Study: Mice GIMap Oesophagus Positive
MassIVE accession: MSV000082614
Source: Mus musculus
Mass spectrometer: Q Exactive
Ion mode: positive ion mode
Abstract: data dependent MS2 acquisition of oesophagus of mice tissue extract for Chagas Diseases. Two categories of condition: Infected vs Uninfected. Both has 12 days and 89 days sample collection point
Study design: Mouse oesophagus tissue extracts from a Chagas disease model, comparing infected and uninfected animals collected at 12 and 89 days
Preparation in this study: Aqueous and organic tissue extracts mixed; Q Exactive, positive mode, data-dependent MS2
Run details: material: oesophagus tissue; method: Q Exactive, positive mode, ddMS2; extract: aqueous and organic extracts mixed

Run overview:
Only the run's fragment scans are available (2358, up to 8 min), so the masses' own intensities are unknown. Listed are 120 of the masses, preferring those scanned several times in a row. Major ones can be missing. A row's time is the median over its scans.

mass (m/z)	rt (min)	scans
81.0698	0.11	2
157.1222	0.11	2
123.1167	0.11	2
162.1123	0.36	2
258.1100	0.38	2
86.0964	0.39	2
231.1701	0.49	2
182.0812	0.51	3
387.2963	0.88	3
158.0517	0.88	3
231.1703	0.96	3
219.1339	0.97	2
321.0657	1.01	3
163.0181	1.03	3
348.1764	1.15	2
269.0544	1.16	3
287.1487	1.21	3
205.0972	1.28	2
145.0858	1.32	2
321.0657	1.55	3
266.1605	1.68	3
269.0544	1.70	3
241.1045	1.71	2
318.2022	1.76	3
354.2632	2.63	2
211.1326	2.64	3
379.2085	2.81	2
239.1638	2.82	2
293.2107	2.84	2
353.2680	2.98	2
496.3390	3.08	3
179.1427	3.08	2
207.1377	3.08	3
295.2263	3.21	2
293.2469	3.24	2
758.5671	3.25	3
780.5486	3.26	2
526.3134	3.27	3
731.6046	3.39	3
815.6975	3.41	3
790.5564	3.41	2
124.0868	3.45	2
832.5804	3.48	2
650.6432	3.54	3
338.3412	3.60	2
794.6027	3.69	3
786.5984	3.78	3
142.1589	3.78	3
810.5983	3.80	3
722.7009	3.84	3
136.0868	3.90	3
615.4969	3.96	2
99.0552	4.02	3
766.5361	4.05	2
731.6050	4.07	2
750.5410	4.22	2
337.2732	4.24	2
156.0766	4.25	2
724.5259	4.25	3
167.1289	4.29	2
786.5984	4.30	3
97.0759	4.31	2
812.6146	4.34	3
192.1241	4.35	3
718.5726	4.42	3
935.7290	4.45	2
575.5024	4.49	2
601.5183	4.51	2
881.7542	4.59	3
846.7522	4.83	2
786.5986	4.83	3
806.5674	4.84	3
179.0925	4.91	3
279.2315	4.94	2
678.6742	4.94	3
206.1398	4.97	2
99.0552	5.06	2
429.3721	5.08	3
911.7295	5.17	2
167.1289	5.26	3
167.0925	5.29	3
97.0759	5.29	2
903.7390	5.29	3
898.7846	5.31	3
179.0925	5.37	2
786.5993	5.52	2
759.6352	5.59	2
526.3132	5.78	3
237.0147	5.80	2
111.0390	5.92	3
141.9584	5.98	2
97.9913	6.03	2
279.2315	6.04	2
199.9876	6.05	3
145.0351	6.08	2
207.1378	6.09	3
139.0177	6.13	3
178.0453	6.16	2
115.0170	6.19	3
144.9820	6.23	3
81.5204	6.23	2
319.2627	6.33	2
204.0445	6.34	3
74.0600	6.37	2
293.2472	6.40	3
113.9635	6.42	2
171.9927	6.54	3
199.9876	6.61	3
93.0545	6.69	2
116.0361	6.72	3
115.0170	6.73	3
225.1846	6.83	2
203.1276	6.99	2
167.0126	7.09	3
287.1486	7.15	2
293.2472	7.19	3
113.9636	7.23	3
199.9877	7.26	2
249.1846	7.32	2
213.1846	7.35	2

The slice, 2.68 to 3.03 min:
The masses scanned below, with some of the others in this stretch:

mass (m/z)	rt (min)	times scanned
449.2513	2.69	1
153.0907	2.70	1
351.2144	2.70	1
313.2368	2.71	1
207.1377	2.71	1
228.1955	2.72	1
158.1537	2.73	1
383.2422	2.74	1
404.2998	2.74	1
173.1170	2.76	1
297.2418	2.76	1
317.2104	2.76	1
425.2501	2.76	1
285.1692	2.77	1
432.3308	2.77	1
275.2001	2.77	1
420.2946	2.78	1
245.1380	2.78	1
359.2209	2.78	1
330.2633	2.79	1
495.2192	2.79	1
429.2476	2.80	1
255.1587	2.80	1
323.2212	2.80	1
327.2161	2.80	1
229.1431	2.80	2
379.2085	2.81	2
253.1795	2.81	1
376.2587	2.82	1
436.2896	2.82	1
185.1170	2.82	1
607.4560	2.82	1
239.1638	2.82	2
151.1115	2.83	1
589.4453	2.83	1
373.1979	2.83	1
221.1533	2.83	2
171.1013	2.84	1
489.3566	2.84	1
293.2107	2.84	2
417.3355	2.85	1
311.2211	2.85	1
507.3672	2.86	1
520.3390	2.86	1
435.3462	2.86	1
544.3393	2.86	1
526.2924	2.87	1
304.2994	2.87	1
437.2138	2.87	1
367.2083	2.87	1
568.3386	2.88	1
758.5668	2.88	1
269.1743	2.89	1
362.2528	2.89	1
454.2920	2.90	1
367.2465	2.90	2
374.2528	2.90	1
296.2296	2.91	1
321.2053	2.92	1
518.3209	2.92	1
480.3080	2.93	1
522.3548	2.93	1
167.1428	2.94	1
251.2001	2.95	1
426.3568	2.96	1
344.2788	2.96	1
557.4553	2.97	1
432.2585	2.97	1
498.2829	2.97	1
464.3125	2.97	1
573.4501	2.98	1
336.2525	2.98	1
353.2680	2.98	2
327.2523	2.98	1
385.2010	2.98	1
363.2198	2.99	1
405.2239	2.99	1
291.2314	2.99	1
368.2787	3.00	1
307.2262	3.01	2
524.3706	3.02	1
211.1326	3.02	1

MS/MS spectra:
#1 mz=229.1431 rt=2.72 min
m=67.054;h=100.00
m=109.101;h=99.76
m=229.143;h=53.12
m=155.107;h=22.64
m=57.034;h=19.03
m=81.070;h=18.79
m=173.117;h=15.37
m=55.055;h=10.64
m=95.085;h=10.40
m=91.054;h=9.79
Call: The ion is C12H21O4+.
Fragment ions: 55.055 C4H7+ | 57.034 C3H5O+ | 67.054 C5H7+ | 81.070 C6H9+ | 91.054 C7H7+ | 95.085 C7H11+ | 109.101 C8H13+ | 155.107 C9H15O2+ | 173.117 C9H17O3+ | 229.143 C12H21O4+ precursor

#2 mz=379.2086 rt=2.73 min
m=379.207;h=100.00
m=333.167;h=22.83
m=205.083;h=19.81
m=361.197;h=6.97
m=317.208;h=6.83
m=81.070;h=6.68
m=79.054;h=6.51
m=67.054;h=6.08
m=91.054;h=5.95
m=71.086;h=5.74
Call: Likely formula C19H32O6 ([M+Na]+, ion C19H32NaO6+).
Fragment ions: 67.054 C5H7+ | 71.086 C5H11+ | 79.054 C6H7+ | 81.070 C6H9+ | 91.054 C7H7+ | 205.083 C10H14NaO3+ | 317.208 C18H30NaO3+ | 333.167 C17H26NaO5+ | 361.197 C19H30NaO5+ | 379.207 C19H32NaO6+ precursor

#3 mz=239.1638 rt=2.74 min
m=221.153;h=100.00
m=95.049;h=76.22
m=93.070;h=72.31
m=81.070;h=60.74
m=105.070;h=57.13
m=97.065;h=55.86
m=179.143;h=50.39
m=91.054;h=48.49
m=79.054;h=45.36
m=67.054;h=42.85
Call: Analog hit: FA 18:2;O3 | [M+H-2H2O]+ | delta -54.0470 | -C4H6. That gives C14H23O3+. The formula is firmer than the structure.
Fragment ions: 67.054 C5H7+ | 79.054 C6H7+ | 81.070 C6H9+ | 91.054 C7H7+ | 93.070 C7H9+ | 95.049 C6H7O+ | 97.065 C6H9O+ | 105.070 C8H9+ | 221.153 C14H21O2+

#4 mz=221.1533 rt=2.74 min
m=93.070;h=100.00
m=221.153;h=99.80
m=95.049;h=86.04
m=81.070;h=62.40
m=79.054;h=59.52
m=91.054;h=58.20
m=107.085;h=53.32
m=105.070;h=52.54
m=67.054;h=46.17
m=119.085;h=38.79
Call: The ion is C14H21O2+.
Fragment ions: 67.054 C5H7+ | 79.054 C6H7+ | 81.070 C6H9+ | 91.054 C7H7+ | 93.070 C7H9+ | 95.049 C6H7O+ | 105.070 C8H9+ | 107.085 C8H11+ | 119.085 C9H11+ | 221.153 C14H21O2+ precursor

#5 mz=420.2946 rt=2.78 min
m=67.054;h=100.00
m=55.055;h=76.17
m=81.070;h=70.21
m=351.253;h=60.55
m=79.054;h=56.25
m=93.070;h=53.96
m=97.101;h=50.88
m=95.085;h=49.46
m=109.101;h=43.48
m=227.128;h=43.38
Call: Best ion formula, uncertain: C21H42NO7+.
Fragment ions: 55.055 C4H7+ | 67.054 C5H7+ | 79.054 C6H7+ | 81.070 C6H9+ | 93.070 C7H9+ | 95.085 C7H11+ | 97.101 C7H13+ | 109.101 C8H13+ | 227.128 C12H19O4+

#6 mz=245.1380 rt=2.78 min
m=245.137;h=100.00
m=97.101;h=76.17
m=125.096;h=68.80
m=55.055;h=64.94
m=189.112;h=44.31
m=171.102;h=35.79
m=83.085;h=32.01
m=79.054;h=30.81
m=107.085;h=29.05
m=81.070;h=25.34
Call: Level 4: C12H21O5+.
Fragment ions: 55.055 C4H7+ | 79.054 C6H7+ | 81.070 C6H9+ | 83.085 C6H11+ | 97.101 C7H13+ | 107.085 C8H11+ | 125.096 C8H13O+ | 171.102 C9H15O3+ | 189.112 C9H17O4+ | 245.137 C12H21O5+ precursor

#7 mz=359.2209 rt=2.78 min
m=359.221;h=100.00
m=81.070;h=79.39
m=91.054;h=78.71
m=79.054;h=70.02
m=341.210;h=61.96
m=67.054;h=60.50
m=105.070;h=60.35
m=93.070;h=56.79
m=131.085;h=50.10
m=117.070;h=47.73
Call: Likely formula C22H30O4 ([M+H]+, ion C22H31O4+).
Structure candidates for C22H30O4 [M+H]+, most likely first: Canrenoic acid, CC12CCC(=O)C=C1C=CC1C2CCC2(C)C1CCC2(O)CCC(=O)O, p=0.19 | something else, p=0.81
Fragment ions: 67.054 C5H7+ | 79.054 C6H7+ | 81.070 C6H9+ | 91.054 C7H7+ | 93.070 C7H9+ | 105.070 C8H9+ | 117.070 C9H9+ | 131.085 C10H11+ | 341.210 C22H29O3+ | 359.221 C22H31O4+ precursor

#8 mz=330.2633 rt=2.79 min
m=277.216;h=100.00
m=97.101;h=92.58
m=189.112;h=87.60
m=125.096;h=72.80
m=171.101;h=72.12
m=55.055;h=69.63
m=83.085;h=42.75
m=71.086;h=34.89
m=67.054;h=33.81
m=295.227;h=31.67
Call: The ion is C18H36NO4+. Class: Fatty Acyls.
Fragment ions: 55.055 C4H7+ | 67.054 C5H7+ | 71.086 C5H11+ | 83.085 C6H11+ | 97.101 C7H13+ | 125.096 C8H13O+ | 171.101 C9H15O3+ | 189.112 C9H17O4+ | 277.216 C18H29O2+ | 295.227 C18H31O3+

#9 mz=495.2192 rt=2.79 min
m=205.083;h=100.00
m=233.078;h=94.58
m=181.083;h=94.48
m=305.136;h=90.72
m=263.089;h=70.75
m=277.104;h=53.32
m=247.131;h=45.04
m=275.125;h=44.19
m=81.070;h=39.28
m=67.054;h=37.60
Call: Best ion formula, uncertain: C23H36NaO10+.
Fragment ions: 67.054 C5H7+ | 81.070 C6H9+ | 181.083 C8H14NaO3+ | 205.083 C10H14NaO3+ | 233.078 C11H14NaO4+ | 247.131 C13H20NaO3+ | 263.089 C12H16NaO5+ | 275.125 C14H20NaO4+ | 277.104 C13H18NaO5+ | 305.136 C15H22NaO5+

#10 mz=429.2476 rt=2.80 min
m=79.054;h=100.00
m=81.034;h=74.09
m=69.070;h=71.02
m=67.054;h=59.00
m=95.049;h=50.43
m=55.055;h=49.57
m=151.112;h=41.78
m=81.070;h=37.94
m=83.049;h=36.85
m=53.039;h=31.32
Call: Best ion formula, uncertain: C22H37O8+.
Fragment ions: 53.039 C4H5+ | 55.055 C4H7+ | 67.054 C5H7+ | 69.070 C5H9+ | 79.054 C6H7+ | 81.034 C5H5O+ | 81.070 C6H9+ | 83.049 C5H7O+ | 95.049 C6H7O+ | 151.112 C10H15O+

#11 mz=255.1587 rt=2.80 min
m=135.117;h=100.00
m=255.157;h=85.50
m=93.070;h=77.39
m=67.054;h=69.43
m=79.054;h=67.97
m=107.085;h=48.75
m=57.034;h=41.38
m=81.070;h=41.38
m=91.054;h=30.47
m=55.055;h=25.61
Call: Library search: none. Tentative formulas, best first: C14H23O4+, score 0.89. Assuming C14H23O4+: fragment formulas: 135.117 C10H15+, 107.085 C8H11+, 93.070 C7H9+, 91.054 C7H7+, 81.070 C6H9+, 79.054 C6H7+, 67.054 C5H7+, 57.034 C3H5O+, 55.055 C4H7+.

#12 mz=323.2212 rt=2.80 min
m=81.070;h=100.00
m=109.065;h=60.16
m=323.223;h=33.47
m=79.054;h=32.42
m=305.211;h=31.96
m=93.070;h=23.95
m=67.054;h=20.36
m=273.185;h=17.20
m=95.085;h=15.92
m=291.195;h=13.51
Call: The ion is C19H31O4+.
Fragment ions: 67.054 C5H7+ | 79.054 C6H7+ | 81.070 C6H9+ | 93.070 C7H9+ | 95.085 C7H11+ | 109.065 C7H9O+ | 273.185 C18H25O2+ | 291.195 C18H27O3+ | 305.211 C19H29O3+ | 323.223 C19H31O4+ precursor

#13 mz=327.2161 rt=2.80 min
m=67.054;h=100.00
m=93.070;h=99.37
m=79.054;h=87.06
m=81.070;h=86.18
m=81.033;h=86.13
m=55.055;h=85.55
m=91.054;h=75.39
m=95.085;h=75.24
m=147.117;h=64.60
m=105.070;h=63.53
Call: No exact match. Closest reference: FA 18:3;O ([M+H]+ 295.2268), shifted by +31.9898 (+O2). Likely C18H30O5, observed as [M+H]+. The scaffold is a hypothesis.
Fragment ions: 55.055 C4H7+ | 67.054 C5H7+ | 79.054 C6H7+ | 81.033 C5H5O+ | 81.070 C6H9+ | 91.054 C7H7+ | 93.070 C7H9+ | 95.085 C7H11+ | 105.070 C8H9+ | 147.117 C11H15+

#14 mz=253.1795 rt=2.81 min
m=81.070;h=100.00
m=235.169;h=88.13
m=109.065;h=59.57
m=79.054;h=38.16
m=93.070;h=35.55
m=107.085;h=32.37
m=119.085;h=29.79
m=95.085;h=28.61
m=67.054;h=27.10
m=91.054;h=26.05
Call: The ion is C15H25O3+.
Fragment ions: 67.054 C5H7+ | 79.054 C6H7+ | 81.070 C6H9+ | 91.054 C7H7+ | 93.070 C7H9+ | 95.085 C7H11+ | 107.085 C8H11+ | 109.065 C7H9O+ | 119.085 C9H11+ | 235.169 C15H23O2+

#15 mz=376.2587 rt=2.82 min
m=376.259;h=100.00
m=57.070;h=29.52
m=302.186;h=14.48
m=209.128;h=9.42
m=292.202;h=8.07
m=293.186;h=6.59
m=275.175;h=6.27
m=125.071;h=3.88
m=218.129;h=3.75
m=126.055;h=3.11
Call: Likely CC(C)(C)C(=O)Nc1cc(NC(=O)C(C)(C)C)cc(NC(=O)C(C)(C)C)c1 (C21H33N3O3, [M+H]+).
Structure candidates for C21H33N3O3 [M+H]+, most likely first: CC(C)(C)C(=O)Nc1cc(NC(=O)C(C)(C)C)cc(NC(=O)C(C)(C)C)c1, p=0.74 | something else, p=0.26
Fragment ions: 57.070 C4H9+ (piece *C(C)(C)C) | 125.071 C6H9N2O+ | 126.055 C6H8NO2+ | 209.128 C11H17N2O2+ | 218.129 C12H16N3O+ | 275.175 C16H23N2O2+ (piece *c1cc(NC(=O)C(C)(C)C)cc(NC(=O)C(C)(C)C)c1) | 292.202 C16H26N3O2+ (piece *Nc1cc(NC(=O)C(C)(C)C)cc(NC(=O)C(C)(C)C)c1) | 293.186 C16H25N2O3+ | 302.186 C17H24N3O2+ | 376.259 C21H34N3O3+ precursor

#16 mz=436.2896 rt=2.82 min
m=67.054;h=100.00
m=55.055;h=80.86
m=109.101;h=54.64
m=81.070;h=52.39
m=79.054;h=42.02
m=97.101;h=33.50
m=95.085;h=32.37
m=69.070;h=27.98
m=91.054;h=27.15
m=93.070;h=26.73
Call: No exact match. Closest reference: a known compound, CC(O)C=CC1C(C)C(OC2OC(CO)C(O)C(O)C2O)C(O)CC1(C)C ([M+NH4]+ 408.2592), shifted by +28.0313 (+C2H4). Formula C21H38O8, [M+NH4]+. The formula is firmer than the structure.
Fragment ions: 55.055 C4H7+ | 67.054 C5H7+ | 69.070 C5H9+ | 79.054 C6H7+ | 81.070 C6H9+ | 91.054 C7H7+ | 93.070 C7H9+ | 95.085 C7H11+ | 97.101 C7H13+ | 109.101 C8H13+

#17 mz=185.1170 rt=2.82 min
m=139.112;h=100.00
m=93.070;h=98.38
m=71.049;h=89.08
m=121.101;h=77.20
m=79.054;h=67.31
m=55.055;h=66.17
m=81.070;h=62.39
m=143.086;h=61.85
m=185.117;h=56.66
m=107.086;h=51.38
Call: Likely formula C10H16O3 ([M+H]+, ion C10H17O3+).
Fragment ions: 55.055 C4H7+ | 71.049 C4H7O+ | 79.054 C6H7+ | 81.070 C6H9+ | 93.070 C7H9+ | 107.086 C8H11+ | 139.112 C9H15O+ | 185.117 C10H17O3+ precursor

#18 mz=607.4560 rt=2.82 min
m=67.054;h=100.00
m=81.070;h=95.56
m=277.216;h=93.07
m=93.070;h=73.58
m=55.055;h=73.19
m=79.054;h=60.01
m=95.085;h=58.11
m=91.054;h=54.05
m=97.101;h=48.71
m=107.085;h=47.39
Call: Best ion formula, uncertain: C36H63O7+. Another ion of the same compound would help confirm this.
Fragment ions: 55.055 C4H7+ | 67.054 C5H7+ | 79.054 C6H7+ | 81.070 C6H9+ | 91.054 C7H7+ | 93.070 C7H9+ | 95.085 C7H11+ | 97.101 C7H13+ | 107.085 C8H11+ | 277.216 C18H29O2+

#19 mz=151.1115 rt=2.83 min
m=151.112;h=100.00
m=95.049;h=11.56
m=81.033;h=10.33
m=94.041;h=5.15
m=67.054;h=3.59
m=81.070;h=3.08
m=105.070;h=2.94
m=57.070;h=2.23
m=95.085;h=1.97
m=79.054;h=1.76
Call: The ion is C10H15O+.
Fragment ions: 57.070 C4H9+ | 67.054 C5H7+ | 79.054 C6H7+ | 81.033 C5H5O+ | 81.070 C6H9+ | 94.041 C6H6O+• | 95.049 C6H7O+ | 95.085 C7H11+ | 105.070 C8H9+ | 151.112 C10H15O+ precursor

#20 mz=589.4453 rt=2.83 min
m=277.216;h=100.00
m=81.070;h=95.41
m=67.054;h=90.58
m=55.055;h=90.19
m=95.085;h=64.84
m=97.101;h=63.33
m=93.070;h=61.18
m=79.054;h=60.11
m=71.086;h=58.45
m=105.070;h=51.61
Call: The ion is C36H61O6+.
Fragment ions: 55.055 C4H7+ | 67.054 C5H7+ | 71.086 C5H11+ | 79.054 C6H7+ | 81.070 C6H9+ | 93.070 C7H9+ | 95.085 C7H11+ | 97.101 C7H13+ | 105.070 C8H9+ | 277.216 C18H29O2+

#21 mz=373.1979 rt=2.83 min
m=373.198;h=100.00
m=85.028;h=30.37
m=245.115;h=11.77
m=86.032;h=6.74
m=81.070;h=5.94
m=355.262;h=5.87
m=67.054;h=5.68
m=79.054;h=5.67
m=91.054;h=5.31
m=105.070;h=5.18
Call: Likely formula C20H30O5 ([M+Na]+, ion C20H30NaO5+).
Fragment ions: 67.054 C5H7+ | 79.054 C6H7+ | 81.070 C6H9+ | 85.028 C4H5O2+ | 91.054 C7H7+ | 105.070 C8H9+ | 245.115 C13H18NaO3+ | 373.198 C20H30NaO5+ precursor

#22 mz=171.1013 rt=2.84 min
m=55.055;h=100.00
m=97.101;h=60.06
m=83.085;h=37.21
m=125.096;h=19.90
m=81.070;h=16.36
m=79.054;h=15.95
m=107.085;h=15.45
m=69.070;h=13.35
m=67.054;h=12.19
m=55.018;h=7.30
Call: The ion is C9H15O3+. Class: Lactones.
Fragment ions: 55.018 C3H3O+ | 55.055 C4H7+ | 67.054 C5H7+ | 69.070 C5H9+ | 79.054 C6H7+ | 81.070 C6H9+ | 83.085 C6H11+ | 97.101 C7H13+ | 107.085 C8H11+ | 125.096 C8H13O+

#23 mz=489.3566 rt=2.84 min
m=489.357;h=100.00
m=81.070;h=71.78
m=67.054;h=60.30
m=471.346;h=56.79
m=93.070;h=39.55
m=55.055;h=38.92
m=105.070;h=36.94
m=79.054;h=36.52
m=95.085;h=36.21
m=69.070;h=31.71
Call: The ion is C30H49O5+.
Fragment ions: 55.055 C4H7+ | 67.054 C5H7+ | 69.070 C5H9+ | 79.054 C6H7+ | 81.070 C6H9+ | 93.070 C7H9+ | 95.085 C7H11+ | 105.070 C8H9+ | 471.346 C30H47O4+ | 489.357 C30H49O5+ precursor

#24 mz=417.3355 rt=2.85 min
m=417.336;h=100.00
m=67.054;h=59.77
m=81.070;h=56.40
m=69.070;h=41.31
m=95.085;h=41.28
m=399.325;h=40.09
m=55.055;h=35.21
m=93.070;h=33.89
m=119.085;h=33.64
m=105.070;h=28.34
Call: The ion is C27H45O3+.
Fragment ions: 55.055 C4H7+ | 67.054 C5H7+ | 69.070 C5H9+ | 81.070 C6H9+ | 93.070 C7H9+ | 95.085 C7H11+ | 105.070 C8H9+ | 119.085 C9H11+ | 399.325 C27H43O2+ | 417.336 C27H45O3+ precursor

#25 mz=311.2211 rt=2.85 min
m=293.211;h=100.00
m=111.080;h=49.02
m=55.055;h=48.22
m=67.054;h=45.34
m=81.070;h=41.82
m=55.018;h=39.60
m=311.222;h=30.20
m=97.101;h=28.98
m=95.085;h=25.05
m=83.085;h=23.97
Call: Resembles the [M+H]+ spectrum of FA 18:2;O (m/z 297.2424); the precursor differs by +O -H2. Ion C18H31O4+, neutral C18H30O4. The link is tentative.
Fragment ions: 55.018 C3H3O+ | 55.055 C4H7+ | 67.054 C5H7+ | 81.070 C6H9+ | 83.085 C6H11+ | 95.085 C7H11+ | 97.101 C7H13+ | 111.080 C7H11O+ | 293.211 C18H29O3+ | 311.222 C18H31O4+ precursor

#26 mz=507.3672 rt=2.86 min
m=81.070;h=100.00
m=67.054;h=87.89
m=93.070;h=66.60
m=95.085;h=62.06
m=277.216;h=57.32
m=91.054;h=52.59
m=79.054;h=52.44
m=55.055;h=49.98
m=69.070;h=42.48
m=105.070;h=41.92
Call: The ion is C30H51O6+.
Fragment ions: 55.055 C4H7+ | 67.054 C5H7+ | 69.070 C5H9+ | 79.054 C6H7+ | 81.070 C6H9+ | 91.054 C7H7+ | 93.070 C7H9+ | 95.085 C7H11+ | 105.070 C8H9+ | 277.216 C18H29O2+

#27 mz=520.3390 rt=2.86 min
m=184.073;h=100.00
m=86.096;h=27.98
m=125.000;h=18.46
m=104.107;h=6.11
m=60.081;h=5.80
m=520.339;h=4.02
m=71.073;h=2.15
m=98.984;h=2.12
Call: LPC 18:2, C26H50NO7P, [M+H]+; lysophosphatidylcholine by its class-specific fragments.
Fragment ions: 60.081 C3H10N+ | 86.096 C5H12N+ | 104.107 C5H14NO+ | 125.000 C2H6O4P+ | 184.073 C5H15NO4P+ | 520.339 C26H51NO7P+ precursor

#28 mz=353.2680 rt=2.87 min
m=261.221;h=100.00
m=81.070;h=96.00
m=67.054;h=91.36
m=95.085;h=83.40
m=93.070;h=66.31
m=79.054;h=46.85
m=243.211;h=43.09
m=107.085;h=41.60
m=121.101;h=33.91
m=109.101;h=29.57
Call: A weak lead: MG 18:3, C21H36O4, [M+H]+.
Fragment ions: 67.054 C5H7+ | 79.054 C6H7+ | 81.070 C6H9+ | 93.070 C7H9+ | 95.085 C7H11+ | 107.085 C8H11+ | 109.101 C8H13+ | 243.211 C18H27+ | 261.221 C18H29O+

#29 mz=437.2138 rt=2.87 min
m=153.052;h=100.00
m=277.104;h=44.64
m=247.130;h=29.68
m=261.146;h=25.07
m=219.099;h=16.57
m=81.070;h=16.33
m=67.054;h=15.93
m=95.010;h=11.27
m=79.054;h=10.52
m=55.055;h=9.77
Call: Best ion formula, uncertain: C21H34NaO8+.
Fragment ions: 55.055 C4H7+ | 67.054 C5H7+ | 79.054 C6H7+ | 81.070 C6H9+ | 95.010 C3H4NaO2+ | 153.052 C6H10NaO3+ | 219.099 C11H16NaO3+ | 247.130 C13H20NaO3+ | 261.146 C14H22NaO3+ | 277.104 C13H18NaO5+

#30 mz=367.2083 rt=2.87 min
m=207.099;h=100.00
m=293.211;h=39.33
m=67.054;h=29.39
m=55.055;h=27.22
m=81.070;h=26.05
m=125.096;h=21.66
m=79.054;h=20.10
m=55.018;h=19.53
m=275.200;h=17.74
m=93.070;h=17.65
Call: Likely formula C18H32O6 ([M+Na]+, ion C18H32NaO6+). Another ion of the same compound would help confirm this.
Fragment ions: 55.018 C3H3O+ | 55.055 C4H7+ | 67.054 C5H7+ | 79.054 C6H7+ | 81.070 C6H9+ | 93.070 C7H9+ | 125.096 C8H13O+ | 207.099 C10H16NaO3+ | 275.200 C18H27O2+ | 293.211 C18H29O3+

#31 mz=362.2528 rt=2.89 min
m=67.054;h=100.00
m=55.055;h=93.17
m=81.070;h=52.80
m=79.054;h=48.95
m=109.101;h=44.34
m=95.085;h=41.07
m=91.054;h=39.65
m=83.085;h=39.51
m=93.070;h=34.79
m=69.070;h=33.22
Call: Appears at about the same time as scan 30, and the two masses fit one molecule, C18H32O6, as [M+Na]+ there and [M+NH4]+ here. That would make the ion C18H36NO6+.
Fragment ions: 55.055 C4H7+ | 67.054 C5H7+ | 69.070 C5H9+ | 79.054 C6H7+ | 81.070 C6H9+ | 83.085 C6H11+ | 91.054 C7H7+ | 93.070 C7H9+ | 95.085 C7H11+ | 109.101 C8H13+

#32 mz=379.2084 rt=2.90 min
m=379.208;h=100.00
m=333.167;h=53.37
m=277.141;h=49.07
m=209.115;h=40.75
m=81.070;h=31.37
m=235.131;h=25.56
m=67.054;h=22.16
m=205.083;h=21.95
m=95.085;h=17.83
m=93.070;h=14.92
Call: A weak lead: FA 18:3;O4 methyl ester, C19H32O6, [M+Na]+.
Fragment ions: 67.054 C5H7+ | 81.070 C6H9+ | 93.070 C7H9+ | 95.085 C7H11+ | 205.083 C10H14NaO3+ | 209.115 C10H18NaO3+ | 235.131 C12H20NaO3+ | 277.141 C14H22NaO4+ | 333.167 C17H26NaO5+ | 379.208 C19H32NaO6+ precursor

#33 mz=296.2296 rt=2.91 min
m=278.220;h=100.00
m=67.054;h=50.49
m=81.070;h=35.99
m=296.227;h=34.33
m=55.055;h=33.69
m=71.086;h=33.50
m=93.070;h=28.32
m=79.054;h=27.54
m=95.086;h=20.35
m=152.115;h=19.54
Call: The ion is C18H31O3+. Class: Fatty Acyls. The selected precursor is its M+1 isotope peak.

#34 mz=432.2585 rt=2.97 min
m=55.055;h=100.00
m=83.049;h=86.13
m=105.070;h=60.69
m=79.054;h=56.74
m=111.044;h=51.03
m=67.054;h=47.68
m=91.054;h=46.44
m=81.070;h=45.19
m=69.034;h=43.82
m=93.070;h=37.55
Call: Best ion formula, uncertain: C21H38NO8+.
Fragment ions: 55.055 C4H7+ | 67.054 C5H7+ | 69.034 C4H5O+ | 79.054 C6H7+ | 81.070 C6H9+ | 83.049 C5H7O+ | 91.054 C7H7+ | 93.070 C7H9+ | 105.070 C8H9+ | 111.044 C6H7O2+

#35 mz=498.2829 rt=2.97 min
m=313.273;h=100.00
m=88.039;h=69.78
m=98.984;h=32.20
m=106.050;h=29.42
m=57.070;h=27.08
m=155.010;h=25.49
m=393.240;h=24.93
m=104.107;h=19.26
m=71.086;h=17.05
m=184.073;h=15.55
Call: A weak lead: LPS 16:0, C22H44NO9P, [M+H]+.
Fragment ions: 57.070 C4H9+ | 71.086 C5H11+ | 88.039 C3H6NO2+ | 98.984 H4O4P+ | 104.107 C5H14NO+ | 106.050 C3H8NO3+ | 155.010 C3H8O5P+ | 184.073 C5H15NO4P+ | 313.273 C19H37O3+ | 393.240 C19H38O6P+

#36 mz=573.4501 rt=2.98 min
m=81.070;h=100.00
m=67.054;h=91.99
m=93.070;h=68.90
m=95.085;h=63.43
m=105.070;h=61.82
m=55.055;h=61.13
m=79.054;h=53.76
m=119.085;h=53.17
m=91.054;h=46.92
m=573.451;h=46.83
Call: Best ion formula, uncertain: C34H62NaO5+. The call may need more than this one scan.
Fragment ions: 55.055 C4H7+ | 67.054 C5H7+ | 79.054 C6H7+ | 81.070 C6H9+ | 91.054 C7H7+ | 93.070 C7H9+ | 95.085 C7H11+ | 105.070 C8H9+ | 119.085 C9H11+ | 573.451 C34H62NaO5+ precursor

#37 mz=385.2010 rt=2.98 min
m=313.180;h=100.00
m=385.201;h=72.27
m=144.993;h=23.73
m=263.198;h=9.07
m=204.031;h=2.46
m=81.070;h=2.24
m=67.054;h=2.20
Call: Best ion formula, uncertain: C18H34NaO5S+.
Structure candidates for C18H34O5S [M+Na]+, most likely first: CCCCCCCCCCCCOC(=O)CCS(=O)CCC(=O)O (in silico), p=0.13 | something else, p=0.87
Fragment ions: 144.993 C3H6NaO3S+ | 263.198 C15H28NaO2+ | 313.180 C15H30NaO3S+ | 385.201 C18H34NaO5S+ precursor

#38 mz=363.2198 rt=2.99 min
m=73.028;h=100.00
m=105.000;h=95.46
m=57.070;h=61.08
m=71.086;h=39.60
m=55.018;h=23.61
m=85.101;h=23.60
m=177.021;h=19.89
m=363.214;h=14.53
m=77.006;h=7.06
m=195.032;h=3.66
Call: Best ion formula, uncertain: C18H35O5S+.
Structure candidates for C18H34O5S [M+H]+, most likely first: CCCCCCCCCCCCOC(=O)CCS(=O)CCC(=O)O (in silico), p=0.17 | something else, p=0.83
Fragment ions: 55.018 C3H3O+ | 57.070 C4H9+ | 71.086 C5H11+ | 73.028 C3H5O2+ | 77.006 C2H5OS+ | 85.101 C6H13+ | 105.000 C3H5O2S+ | 177.021 C6H9O4S+

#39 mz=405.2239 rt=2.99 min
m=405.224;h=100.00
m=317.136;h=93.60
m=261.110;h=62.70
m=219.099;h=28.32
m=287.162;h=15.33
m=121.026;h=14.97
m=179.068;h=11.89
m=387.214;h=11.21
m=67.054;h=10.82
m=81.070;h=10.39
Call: Best ion formula, uncertain: C21H34NaO6+.
Fragment ions: 67.054 C5H7+ | 81.070 C6H9+ | 121.026 C5H6NaO2+ | 179.068 C8H12NaO3+ | 219.099 C11H16NaO3+ | 261.110 C13H18NaO4+ | 287.162 C16H24NaO3+ | 317.136 C16H22NaO5+ | 387.214 C21H32NaO5+ | 405.224 C21H34NaO6+ precursor

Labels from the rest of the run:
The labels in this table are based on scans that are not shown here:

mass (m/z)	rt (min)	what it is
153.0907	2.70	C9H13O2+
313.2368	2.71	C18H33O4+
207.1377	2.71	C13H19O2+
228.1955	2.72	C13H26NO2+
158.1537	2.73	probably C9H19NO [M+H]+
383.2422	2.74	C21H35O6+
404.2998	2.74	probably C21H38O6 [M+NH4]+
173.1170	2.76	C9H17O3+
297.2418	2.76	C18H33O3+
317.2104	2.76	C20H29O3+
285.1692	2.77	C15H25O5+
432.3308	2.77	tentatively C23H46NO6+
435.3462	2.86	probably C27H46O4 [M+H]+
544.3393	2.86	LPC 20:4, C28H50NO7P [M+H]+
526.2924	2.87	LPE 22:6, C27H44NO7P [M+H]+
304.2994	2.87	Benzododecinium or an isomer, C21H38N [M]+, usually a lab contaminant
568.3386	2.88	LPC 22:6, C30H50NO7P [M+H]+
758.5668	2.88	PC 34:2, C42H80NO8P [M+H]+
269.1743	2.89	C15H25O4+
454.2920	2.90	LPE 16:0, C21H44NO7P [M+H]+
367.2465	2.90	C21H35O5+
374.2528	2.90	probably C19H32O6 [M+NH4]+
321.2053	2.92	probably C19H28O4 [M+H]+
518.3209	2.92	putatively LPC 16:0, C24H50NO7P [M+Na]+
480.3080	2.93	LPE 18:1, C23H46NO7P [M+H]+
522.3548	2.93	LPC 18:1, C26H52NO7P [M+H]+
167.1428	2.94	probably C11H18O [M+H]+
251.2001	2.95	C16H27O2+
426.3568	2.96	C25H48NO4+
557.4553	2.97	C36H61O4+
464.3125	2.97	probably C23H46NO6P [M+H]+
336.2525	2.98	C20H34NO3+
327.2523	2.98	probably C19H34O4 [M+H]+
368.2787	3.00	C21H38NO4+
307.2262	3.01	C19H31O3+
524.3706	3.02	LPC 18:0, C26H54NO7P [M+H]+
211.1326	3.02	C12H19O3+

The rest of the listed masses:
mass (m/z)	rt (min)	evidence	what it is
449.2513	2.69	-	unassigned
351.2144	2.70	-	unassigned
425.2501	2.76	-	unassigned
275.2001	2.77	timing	probably [M+H-2H2O]+ of the molecule that gives 311.2211 (C18H30O4)
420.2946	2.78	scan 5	tentatively C21H42NO7+
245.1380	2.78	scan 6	C12H21O5+
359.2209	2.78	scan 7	probably C22H30O4 [M+H]+
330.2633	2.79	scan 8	C18H36NO4+
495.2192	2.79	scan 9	tentatively C23H36NaO10+
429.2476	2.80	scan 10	tentatively C22H37O8+
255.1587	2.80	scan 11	unassigned
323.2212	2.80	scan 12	C19H31O4+
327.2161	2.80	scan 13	probably C18H30O5 [M+H]+
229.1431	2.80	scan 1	C12H21O4+
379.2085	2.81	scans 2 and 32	tentatively FA 18:3;O4 methyl ester, C19H32O6 [M+Na]+
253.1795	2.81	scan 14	C15H25O3+
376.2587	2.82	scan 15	likely CC(C)(C)C(=O)Nc1cc(NC(=O)C(C)(C)C)cc(NC(=O)C(C)(C)C)c1, C21H33N3O3 [M+H]+, usually a lab contaminant
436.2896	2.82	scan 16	probably C21H38O8 [M+NH4]+
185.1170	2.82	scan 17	probably C10H16O3 [M+H]+
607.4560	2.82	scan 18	tentatively C36H63O7+
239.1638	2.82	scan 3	C14H23O3+
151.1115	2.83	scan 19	C10H15O+
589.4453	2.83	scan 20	C36H61O6+
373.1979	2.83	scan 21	probably C20H30O5 [M+Na]+
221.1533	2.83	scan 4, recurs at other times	C14H21O2+ (perhaps background, or a peak's tail)
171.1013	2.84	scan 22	C9H15O3+
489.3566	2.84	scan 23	C30H49O5+
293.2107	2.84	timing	probably [M+H-H2O]+ of the molecule that gives 311.2211 (C18H30O4)
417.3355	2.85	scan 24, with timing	probably [M+H-H2O]+ of the molecule that gives 435.3462 (C27H46O4)
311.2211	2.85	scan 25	probably C18H30O4 [M+H]+
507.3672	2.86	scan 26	C30H51O6+
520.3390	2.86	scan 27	LPC 18:2, C26H50NO7P [M+H]+
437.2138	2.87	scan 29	tentatively C21H34NaO8+
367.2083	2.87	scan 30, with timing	probably [M+Na]+ of the molecule that gives 362.2528 (C18H32O6)
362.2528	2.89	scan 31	probably C18H32O6 [M+NH4]+
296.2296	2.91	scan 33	perhaps an isotope peak of C18H31O3+
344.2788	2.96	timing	probably [M+NH4]+ of the molecule that gives 327.2523 (C19H34O4)
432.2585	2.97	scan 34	tentatively C21H38NO8+
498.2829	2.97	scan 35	tentatively LPS 16:0, C22H44NO9P [M+H]+
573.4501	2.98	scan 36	tentatively C34H62NaO5+
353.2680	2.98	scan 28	tentatively MG 18:3, C21H36O4 [M+H]+
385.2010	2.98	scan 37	tentatively C18H34NaO5S+
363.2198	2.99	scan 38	tentatively C18H35O5S+
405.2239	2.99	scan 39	tentatively C21H34NaO6+
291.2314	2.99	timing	probably [M+H-2H2O]+ of the molecule that gives 327.2523 (C19H34O4)

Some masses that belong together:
- At 2.85 min, 3 masses probably come from one molecule, C18H30O4: 311.2211 [M+H]+, 293.2107 [M+H-H2O]+ and 275.2001 [M+H-2H2O]+.
- At 2.86 min, 2 masses probably come from one molecule, C27H46O4: 435.3462 [M+H]+ and 417.3355 [M+H-H2O]+.
- At 2.89 min, 2 masses probably come from one molecule, C18H32O6: 362.2528 [M+NH4]+ and 367.2083 [M+Na]+.
- At 2.98 min, 3 masses probably come from one molecule, C19H34O4: 327.2523 [M+H]+, 344.2788 [M+NH4]+ and 291.2314 [M+H-2H2O]+.